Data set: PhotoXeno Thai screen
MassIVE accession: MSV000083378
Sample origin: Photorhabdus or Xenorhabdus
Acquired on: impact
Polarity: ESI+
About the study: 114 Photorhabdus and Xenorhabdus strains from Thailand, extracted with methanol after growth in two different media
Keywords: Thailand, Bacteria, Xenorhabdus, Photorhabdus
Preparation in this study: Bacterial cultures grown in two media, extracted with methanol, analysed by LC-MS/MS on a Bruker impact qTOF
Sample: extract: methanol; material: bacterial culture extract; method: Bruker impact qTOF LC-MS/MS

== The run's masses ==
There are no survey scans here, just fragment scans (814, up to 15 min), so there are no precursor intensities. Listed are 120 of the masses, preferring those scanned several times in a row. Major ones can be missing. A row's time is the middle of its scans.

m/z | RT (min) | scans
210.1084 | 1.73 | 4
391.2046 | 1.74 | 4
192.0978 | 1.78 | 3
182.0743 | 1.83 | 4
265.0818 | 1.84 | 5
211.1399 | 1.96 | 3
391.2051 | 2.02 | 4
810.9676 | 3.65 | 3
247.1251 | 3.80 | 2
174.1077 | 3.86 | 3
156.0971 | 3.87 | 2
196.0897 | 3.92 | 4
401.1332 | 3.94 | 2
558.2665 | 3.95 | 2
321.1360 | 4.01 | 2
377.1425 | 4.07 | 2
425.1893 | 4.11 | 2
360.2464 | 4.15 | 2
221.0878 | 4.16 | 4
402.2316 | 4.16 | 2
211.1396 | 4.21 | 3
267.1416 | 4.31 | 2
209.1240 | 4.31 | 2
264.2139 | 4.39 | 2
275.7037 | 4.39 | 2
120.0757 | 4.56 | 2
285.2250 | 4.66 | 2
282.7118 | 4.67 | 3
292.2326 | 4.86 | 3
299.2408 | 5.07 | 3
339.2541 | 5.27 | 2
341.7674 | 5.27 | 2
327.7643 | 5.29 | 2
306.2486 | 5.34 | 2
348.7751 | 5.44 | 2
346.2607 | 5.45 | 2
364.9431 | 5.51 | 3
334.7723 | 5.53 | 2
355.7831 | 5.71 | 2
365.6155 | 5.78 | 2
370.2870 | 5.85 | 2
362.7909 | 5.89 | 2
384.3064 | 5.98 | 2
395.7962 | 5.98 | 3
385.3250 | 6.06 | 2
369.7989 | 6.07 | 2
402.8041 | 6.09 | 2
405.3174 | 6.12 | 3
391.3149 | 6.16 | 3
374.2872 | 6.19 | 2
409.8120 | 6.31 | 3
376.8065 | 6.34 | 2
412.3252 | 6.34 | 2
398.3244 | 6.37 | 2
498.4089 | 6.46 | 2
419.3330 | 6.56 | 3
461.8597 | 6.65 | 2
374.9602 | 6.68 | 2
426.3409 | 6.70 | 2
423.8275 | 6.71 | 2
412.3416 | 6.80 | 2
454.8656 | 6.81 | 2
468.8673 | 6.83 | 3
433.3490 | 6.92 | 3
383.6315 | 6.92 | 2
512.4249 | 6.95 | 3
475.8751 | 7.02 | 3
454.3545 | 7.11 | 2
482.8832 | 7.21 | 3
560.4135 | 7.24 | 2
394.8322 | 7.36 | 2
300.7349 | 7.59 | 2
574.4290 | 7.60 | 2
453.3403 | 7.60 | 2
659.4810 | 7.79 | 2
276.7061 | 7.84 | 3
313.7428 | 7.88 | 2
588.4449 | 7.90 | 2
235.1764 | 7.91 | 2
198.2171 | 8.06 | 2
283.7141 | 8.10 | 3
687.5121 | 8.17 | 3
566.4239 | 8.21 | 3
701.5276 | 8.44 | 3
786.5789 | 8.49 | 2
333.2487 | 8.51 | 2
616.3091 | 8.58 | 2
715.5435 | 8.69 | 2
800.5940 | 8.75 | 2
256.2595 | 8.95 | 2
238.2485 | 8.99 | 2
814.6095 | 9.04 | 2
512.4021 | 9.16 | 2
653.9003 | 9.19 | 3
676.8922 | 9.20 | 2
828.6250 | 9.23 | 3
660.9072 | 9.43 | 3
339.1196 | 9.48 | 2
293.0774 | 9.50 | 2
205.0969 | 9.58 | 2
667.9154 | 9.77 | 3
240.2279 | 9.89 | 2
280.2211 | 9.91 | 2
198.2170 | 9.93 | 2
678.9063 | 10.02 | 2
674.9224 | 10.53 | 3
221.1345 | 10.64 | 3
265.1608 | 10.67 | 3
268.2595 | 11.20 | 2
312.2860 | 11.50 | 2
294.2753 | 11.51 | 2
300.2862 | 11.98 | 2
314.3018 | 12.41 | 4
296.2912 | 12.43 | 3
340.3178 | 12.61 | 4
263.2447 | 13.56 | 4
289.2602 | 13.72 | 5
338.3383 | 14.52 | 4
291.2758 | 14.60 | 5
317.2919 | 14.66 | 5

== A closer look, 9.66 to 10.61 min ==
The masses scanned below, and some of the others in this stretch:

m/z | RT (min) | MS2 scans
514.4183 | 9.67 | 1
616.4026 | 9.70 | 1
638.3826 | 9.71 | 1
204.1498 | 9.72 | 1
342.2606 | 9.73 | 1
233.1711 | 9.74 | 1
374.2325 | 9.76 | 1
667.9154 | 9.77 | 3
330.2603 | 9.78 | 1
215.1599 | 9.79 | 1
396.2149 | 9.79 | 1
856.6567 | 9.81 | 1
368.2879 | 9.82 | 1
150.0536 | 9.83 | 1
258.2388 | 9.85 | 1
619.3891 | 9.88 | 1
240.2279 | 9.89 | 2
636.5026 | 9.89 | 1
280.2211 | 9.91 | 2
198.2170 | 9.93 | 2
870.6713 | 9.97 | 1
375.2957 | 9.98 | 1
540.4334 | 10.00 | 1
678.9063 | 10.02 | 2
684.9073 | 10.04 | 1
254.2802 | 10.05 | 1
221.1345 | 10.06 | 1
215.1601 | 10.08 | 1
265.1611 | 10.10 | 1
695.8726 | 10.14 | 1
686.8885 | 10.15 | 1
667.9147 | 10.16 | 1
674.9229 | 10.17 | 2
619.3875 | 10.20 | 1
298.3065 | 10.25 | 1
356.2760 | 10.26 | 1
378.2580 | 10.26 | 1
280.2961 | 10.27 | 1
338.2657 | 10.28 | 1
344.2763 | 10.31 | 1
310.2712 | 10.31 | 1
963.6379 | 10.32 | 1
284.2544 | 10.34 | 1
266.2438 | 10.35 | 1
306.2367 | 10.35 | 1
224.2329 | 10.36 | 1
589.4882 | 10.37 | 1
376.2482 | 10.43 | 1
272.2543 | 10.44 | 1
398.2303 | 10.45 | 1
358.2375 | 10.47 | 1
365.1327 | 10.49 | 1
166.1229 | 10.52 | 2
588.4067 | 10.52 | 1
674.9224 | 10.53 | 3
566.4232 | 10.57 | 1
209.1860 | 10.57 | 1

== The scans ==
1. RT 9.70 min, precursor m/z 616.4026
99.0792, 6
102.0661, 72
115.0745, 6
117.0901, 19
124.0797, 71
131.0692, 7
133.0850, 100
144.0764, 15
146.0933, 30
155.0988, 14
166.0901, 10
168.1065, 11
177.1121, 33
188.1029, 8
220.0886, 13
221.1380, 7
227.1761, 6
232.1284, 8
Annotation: Tentative composition C33H54N5O6+. This scan alone may not settle the call.
Fragment ions: 99.0792: C6H11O+; 102.0661: C3H8N3O+; 115.0745: C6H11O2+; 117.0901: C6H13O2+; 131.0692: C6H11O3+; 144.0764: C5H10N3O2+; 188.1029: C7H14N3O3+; 232.1284: C9H18N3O4+
Ranked candidates for C33H53N5O6 [M+H]+: 0.12 CC(C)CC1NC(=O)C(Cc2ccc(O)cc2)NC(=O)C(CC(C)C)NC(=O)C(CC(C)C)NC(=O)C(CC(C)C)NC1=O; 0.88 none of these

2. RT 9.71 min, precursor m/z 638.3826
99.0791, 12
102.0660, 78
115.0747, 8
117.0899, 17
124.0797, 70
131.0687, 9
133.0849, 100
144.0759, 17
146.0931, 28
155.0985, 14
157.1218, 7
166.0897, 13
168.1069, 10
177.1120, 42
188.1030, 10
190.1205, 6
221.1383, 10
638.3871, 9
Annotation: Tentative composition C33H53N5NaO6+. This ion alone may not settle the call.
Fragment ions: 99.0791: C6H11O+; 102.0660: C3H8N3O+; 115.0747: C6H11O2+; 117.0899: C6H13O2+; 131.0687: C6H11O3+; 157.1218: C9H17O2+; 638.3871: C33H53N5NaO6+ precursor

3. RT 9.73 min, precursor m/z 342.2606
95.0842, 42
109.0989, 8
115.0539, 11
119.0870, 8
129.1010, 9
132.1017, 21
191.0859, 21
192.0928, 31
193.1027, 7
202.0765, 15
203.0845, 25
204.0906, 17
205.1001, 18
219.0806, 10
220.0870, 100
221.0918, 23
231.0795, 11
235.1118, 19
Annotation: Tentative composition C19H36NO4+. This scan alone may not settle the call. Some main peaks are unassigned, so the spectrum may be mixed.

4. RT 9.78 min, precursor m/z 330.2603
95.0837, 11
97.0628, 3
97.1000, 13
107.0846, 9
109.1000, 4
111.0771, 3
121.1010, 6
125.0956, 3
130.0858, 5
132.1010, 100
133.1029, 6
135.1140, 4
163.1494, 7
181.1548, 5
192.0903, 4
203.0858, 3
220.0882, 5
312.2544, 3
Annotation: Ion C18H36NO4+, likely [M+H]+ of C18H35NO4; structure open. Class: Carboxylic acids and derivatives.
Fragment ions: 95.0837: C7H11+; 97.1000: C7H13+; 107.0846: C8H11+; 121.1010: C9H13+; 130.0858: C6H12NO2+; 132.1010: C6H14NO2+
Ranked candidates for C18H35NO4 [M+H]+: 0.18 3-hydroxylauroyl leucine, CCCCCCCCCC(O)CC(=O)NC(CC(C)C)C(=O)O (in silico); 0.82 none of these

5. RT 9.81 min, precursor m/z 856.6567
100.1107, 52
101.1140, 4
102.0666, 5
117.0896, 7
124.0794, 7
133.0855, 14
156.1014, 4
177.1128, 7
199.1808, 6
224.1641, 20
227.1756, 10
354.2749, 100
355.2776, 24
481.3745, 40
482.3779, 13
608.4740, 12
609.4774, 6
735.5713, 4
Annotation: Tentative composition C48H86N7O6+.
Fragment ions: 100.1107: C6H14N+; 102.0666: C3H8N3O+; 117.0896: C6H13O2+; 199.1808: C11H23N2O+; 224.1641: C13H22NO2+

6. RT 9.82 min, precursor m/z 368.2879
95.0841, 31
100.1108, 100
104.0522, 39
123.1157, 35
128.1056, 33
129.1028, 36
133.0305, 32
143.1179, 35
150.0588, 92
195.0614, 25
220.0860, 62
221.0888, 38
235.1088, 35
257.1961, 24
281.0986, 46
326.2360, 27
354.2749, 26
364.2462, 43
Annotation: Small ions: 100.1108 C6H14N+. No formula scored well. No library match.

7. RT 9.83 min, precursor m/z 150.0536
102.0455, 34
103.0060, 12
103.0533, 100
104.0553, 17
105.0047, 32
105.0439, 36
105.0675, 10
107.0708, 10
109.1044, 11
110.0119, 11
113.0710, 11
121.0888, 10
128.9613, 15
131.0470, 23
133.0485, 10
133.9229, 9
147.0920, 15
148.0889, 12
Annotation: Tentative composition C8H8NO2+. Some main peaks are unassigned, so the spectrum may be mixed.

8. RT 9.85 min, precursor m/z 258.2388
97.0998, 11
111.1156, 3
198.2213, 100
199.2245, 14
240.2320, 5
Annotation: Tentative composition C15H32NO2+. This ion alone may not settle the call.
Fragment ions: 97.0998: C7H13+; 198.2213: C13H28N+ (C2H4O2 lost); 240.2320: C15H30NO+ (H2O lost)

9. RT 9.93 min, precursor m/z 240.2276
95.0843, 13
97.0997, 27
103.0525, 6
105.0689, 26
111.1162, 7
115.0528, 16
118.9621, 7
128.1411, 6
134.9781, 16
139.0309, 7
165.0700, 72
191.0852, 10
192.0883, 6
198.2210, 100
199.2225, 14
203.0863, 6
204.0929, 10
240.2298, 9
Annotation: Tentative composition C15H30NO+. This scan alone may not settle the call.
Fragment ions: 95.0843: C7H11+; 97.0997: C7H13+; 105.0689: C8H9+; 111.1162: C8H15+; 128.1411: C8H18N+; 198.2210: C13H28N+ (C2H2O lost); 240.2298: C15H30NO+ precursor

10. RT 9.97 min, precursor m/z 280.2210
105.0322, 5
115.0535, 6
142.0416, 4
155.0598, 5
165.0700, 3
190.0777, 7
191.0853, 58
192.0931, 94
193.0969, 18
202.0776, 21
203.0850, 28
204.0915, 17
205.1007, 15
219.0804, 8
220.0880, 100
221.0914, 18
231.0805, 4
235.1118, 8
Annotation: Tentative composition C15H31NNaO2+. This ion alone may not settle the call. Some main peaks are unassigned, so the spectrum may be mixed.

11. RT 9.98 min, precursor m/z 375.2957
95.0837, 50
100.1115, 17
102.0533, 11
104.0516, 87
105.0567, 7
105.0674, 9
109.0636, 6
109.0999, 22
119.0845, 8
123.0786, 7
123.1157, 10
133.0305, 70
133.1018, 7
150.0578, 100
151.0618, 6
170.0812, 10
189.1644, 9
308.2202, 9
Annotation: Small ions: 102.0533 C4H8NO2+, 100.1115 C6H14N+. No formula scored well. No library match.

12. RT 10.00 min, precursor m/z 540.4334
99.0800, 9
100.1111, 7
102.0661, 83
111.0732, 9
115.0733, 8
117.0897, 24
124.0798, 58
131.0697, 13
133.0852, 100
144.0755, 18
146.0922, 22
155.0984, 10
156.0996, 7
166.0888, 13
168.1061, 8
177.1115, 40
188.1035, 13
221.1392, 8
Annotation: Tentative composition C30H58N3O5+. This scan alone may not settle the call.
Fragment ions: 99.0800: C6H11O+; 100.1111: C6H14N+; 102.0661: C3H8N3O+; 117.0897: C6H13O2+; 131.0697: C6H11O3+; 144.0755: C5H10N3O2+; 146.0922: C5H12N3O2+; 156.0996: C8H14NO2+

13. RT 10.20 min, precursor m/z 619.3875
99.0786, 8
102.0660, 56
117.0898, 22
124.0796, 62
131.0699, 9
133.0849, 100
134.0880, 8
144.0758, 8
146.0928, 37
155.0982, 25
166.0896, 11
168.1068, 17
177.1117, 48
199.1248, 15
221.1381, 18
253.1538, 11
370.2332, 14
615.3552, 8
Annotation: Tentative composition C28H59O14+.
Fragment ions: 99.0786: C6H11O+; 117.0898: C6H13O2+; 131.0699: C6H11O3+; 133.0849: C6H13O3+; 177.1117: C8H17O4+; 221.1381: C10H21O5+

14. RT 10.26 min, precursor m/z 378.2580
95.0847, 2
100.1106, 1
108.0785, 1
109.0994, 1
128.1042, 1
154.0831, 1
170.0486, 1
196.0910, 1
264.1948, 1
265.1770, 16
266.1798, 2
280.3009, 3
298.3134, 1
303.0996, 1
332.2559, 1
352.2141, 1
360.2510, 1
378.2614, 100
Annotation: Ion C20H37NNaO4+, likely [M+Na]+ of C20H37NO4; structure open. This ion alone may not settle the call.
Fragment ions: 95.0847: C7H11+; 100.1106: C6H14N+; 154.0831: C6H13NNaO2+; 196.0910: C8H15NNaO3+; 332.2559: C19H35NNaO2+ (CH2O2 lost); 360.2510: C20H35NNaO3+ (H2O lost); 378.2614: C20H37NNaO4+ precursor

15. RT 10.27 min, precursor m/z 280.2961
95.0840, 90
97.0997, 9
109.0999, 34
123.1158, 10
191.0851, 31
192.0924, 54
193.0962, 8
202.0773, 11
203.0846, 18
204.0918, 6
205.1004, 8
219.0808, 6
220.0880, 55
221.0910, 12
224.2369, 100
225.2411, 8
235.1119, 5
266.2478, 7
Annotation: Ion C19H38N+, likely [M+H]+ of C19H37N; structure open. This scan alone may not settle the call.
Fragment ions: 95.0840: C7H11+; 97.0997: C7H13+; 109.0999: C8H13+; 123.1158: C9H15+; 224.2369: C15H30N+ (C4H8 lost)

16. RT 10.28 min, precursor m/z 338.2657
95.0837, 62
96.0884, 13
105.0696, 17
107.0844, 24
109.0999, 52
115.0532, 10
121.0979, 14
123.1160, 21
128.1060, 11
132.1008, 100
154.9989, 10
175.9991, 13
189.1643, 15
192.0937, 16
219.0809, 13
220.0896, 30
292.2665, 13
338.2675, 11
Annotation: Tentative composition C20H36NO3+.
Fragment ions: 95.0837: C7H11+; 105.0696: C8H9+; 107.0844: C8H11+; 109.0999: C8H13+; 115.0532: C9H7+; 123.1160: C9H15+; 128.1060: C7H14NO+; 132.1008: C6H14NO2+; 189.1643: C14H21+; 338.2675: C20H36NO3+ precursor

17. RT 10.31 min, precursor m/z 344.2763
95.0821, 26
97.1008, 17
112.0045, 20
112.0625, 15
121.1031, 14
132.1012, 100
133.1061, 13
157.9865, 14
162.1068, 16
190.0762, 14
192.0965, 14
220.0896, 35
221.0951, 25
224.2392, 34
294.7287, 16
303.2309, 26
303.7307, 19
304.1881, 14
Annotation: Tentative composition C19H38NO4+. Some main peaks are unassigned, so the spectrum may be mixed.

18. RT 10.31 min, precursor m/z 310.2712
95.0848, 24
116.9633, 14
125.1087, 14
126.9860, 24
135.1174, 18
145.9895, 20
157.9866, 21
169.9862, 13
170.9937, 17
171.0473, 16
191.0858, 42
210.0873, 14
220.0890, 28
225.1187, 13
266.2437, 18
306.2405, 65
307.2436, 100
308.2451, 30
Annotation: Tentative composition C19H36NO2+. Some main peaks are unassigned, so the spectrum may be mixed.

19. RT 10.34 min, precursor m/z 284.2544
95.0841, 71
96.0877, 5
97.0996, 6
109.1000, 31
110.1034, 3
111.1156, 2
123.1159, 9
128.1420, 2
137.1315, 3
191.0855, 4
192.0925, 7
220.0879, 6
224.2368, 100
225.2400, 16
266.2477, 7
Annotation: Tentative composition C17H34NO2+. This scan alone may not settle the call.
Fragment ions: 95.0841: C7H11+; 97.0996: C7H13+; 109.1000: C8H13+; 123.1159: C9H15+; 224.2368: C15H30N+ (C2H4O2 lost); 266.2477: C17H32NO+ (H2O lost)

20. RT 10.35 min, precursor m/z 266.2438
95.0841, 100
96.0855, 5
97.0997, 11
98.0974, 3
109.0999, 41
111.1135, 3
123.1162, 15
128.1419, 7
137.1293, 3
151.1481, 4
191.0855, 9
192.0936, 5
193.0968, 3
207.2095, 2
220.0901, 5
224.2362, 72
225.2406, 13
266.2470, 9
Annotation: Composition C17H32NO+; not identified further. This scan alone may not settle the call.
Fragment ions: 95.0841: C7H11+; 97.0997: C7H13+; 109.0999: C8H13+; 123.1162: C9H15+; 128.1419: C8H18N+; 151.1481: C11H19+; 224.2362: C15H30N+ (C2H2O lost); 266.2470: C17H32NO+ precursor

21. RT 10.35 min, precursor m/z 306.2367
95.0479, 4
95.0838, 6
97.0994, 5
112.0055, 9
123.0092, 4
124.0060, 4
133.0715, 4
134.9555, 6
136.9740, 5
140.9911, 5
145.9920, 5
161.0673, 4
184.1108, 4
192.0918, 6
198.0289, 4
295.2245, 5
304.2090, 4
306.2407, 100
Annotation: Tentative composition C17H33NNaO2+. This ion alone may not settle the call.

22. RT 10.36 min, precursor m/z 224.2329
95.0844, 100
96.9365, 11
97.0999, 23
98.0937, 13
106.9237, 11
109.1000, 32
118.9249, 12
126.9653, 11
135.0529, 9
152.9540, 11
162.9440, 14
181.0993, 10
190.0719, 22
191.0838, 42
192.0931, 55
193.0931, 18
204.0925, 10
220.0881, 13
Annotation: Tentative composition C15H30N+. This scan alone may not settle the call. Some main peaks are unassigned, so the spectrum may be mixed.

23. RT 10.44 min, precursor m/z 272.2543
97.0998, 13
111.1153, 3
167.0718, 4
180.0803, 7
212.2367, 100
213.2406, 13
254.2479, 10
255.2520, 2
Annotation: Tentative composition C16H34NO2+. This ion alone may not settle the call.
Fragment ions: 97.0998: C7H13+; 212.2367: C14H30N+ (C2H4O2 lost); 254.2479: C16H32NO+ (H2O lost)

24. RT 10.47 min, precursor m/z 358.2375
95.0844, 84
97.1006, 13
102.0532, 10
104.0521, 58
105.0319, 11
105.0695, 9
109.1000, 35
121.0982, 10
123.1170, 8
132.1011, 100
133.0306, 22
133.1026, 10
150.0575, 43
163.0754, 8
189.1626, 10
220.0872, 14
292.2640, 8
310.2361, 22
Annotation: Tentative composition C19H36NO3S+.
Fragment ions: 95.0844: C7H11+; 97.1006: C7H13+; 102.0532: C4H8NO2+; 104.0521: C4H10NS+; 105.0319: C7H5O+; 105.0695: C8H9+; 109.1000: C8H13+; 123.1170: C9H15+; 132.1011: C6H14NO2+; 133.0306: C5H9O2S+; 150.0575: C5H12NO2S+; 163.0754: C10H11O2+; 189.1626: C14H21+; 292.2640: C19H34NO+ (H2O2S lost); 310.2361: C18H32NO3+ (CH4S lost)

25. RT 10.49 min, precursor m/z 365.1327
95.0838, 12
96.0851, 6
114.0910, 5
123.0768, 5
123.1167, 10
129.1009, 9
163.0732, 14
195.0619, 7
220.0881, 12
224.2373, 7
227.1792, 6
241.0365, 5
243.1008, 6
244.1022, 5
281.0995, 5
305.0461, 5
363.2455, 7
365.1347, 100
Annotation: Small ions: 123.1167 C9H15+. Candidate ion formulas, none certain: C17H21N2O7+, score 0.32. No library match.

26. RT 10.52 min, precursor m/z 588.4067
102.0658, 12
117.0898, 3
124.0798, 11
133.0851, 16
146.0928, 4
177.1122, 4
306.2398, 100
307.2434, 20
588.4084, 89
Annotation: Ion C30H55N5NaO5+, likely [M+Na]+ of C30H55N5O5; structure open. This ion alone may not settle the call.
Fragment ions: 102.0658: C3H8N3O+; 588.4084: C30H55N5NaO5+ precursor

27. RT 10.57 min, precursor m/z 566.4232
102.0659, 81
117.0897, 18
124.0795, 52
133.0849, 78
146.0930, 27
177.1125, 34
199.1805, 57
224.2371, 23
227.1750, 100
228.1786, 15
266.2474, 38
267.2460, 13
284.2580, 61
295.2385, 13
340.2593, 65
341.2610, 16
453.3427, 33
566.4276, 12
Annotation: Elutes with scan 26, and the two masses fit one molecule, C30H55N5O5, as [M+Na]+ there and [M+H]+ here. So this ion is probably C30H56N5O5+.
Fragment ions: 102.0659: C3H8N3O+; 117.0897: C6H13O2+; 199.1805: C11H23N2O+; 224.2371: C15H30N+; 227.1750: C12H23N2O2+; 266.2474: C17H32NO+; 284.2580: C17H34NO2+; 340.2593: C18H34N3O3+; 566.4276: C30H56N5O5+ precursor
Ranked candidates for C30H55N5O5 [M+H]+: 0.07 CC(C)CC1NC(=O)C(CC(C)C)NC(=O)C(CC(C)C)NC(=O)C(CC(C)C)NC(=O)C(CC(C)C)NC1=O; 0.03 Viscumamide, CCC(C)C1NC(=O)C(CC(C)C)NC(=O)C(C(C)CC)NC(=O)C(CC(C)C)NC(=O)C(CC(C)C)NC1=O; 0.90 none of these

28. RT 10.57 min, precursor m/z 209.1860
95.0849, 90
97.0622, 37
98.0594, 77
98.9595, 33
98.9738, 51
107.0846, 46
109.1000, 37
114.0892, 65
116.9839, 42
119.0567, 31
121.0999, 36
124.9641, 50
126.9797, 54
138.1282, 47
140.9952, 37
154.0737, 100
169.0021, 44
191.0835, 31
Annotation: No formula scored well. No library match.

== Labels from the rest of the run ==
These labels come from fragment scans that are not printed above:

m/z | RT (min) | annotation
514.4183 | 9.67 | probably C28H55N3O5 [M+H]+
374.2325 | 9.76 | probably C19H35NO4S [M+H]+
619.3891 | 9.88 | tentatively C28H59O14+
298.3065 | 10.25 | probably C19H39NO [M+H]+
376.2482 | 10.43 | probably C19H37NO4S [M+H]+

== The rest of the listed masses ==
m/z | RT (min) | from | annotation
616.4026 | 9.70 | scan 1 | tentatively C33H54N5O6+
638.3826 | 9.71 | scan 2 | tentatively C33H53N5NaO6+
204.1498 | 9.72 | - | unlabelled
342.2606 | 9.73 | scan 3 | tentatively C19H36NO4+ (the spectrum may be mixed)
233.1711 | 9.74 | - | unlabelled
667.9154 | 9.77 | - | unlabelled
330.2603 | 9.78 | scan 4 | probably C18H35NO4 [M+H]+
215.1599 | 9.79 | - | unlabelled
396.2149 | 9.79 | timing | probably [M+Na]+ of the molecule that gives 374.2325 (C19H35NO4S)
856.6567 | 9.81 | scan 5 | tentatively C48H86N7O6+
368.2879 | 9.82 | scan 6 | unlabelled
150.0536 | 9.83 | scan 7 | tentatively C8H8NO2+ (the spectrum may be mixed)
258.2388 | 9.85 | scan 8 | tentatively C15H32NO2+
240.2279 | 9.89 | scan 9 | tentatively C15H30NO+
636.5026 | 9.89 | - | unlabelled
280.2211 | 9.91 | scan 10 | tentatively C15H31NNaO2+ (the spectrum may be mixed)
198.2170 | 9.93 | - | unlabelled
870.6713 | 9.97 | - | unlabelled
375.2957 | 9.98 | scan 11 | unlabelled
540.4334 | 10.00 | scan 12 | tentatively C30H58N3O5+
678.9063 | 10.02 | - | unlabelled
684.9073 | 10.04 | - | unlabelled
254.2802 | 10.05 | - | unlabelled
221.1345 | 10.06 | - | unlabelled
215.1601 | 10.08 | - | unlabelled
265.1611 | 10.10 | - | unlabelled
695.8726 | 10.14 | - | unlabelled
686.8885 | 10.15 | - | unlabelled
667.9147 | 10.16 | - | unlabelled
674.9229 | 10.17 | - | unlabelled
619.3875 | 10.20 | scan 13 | tentatively C28H59O14+
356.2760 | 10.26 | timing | probably [M+H]+ of the molecule that gives 378.2580 (C20H37NO4)
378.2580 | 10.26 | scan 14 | probably C20H37NO4 [M+Na]+
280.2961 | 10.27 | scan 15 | probably C19H37N [M+H]+
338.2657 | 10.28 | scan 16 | tentatively C20H36NO3+
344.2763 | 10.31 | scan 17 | tentatively C19H38NO4+ (the spectrum may be mixed)
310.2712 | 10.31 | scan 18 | tentatively C19H36NO2+ (the spectrum may be mixed)
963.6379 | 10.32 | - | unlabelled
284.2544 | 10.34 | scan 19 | tentatively C17H34NO2+
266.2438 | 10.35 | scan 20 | probably C17H32NO+
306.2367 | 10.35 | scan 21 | tentatively C17H33NNaO2+
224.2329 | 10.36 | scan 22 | tentatively C15H30N+ (the spectrum may be mixed)
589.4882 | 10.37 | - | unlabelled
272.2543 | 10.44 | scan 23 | tentatively C16H34NO2+
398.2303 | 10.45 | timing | probably [M+Na]+ of the molecule that gives 376.2482 (C19H37NO4S)
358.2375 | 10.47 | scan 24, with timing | probably [M+H-H2O]+ of the molecule that gives 376.2482 (C19H37NO4S)
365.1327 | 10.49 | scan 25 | unlabelled
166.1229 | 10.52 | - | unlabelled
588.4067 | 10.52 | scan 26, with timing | probably [M+Na]+ of the molecule that gives 566.4232 (C30H55N5O5)
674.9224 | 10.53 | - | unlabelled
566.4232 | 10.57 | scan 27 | probably C30H55N5O5 [M+H]+
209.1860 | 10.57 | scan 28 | unlabelled

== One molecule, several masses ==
- At 9.76 min, 2 masses probably come from one molecule, C19H35NO4S: 374.2325 [M+H]+ and 396.2149 [M+Na]+.
- At 10.26 min, 2 masses probably come from one molecule, C20H37NO4: 378.2580 [M+Na]+ and 356.2760 [M+H]+.
- At 10.43 min, 3 masses probably come from one molecule, C19H37NO4S: 376.2482 [M+H]+, 398.2303 [M+Na]+ and 358.2375 [M+H-H2O]+.
- At 10.57 min, 2 masses probably come from one molecule, C30H55N5O5: 566.4232 [M+H]+ and 588.4067 [M+Na]+.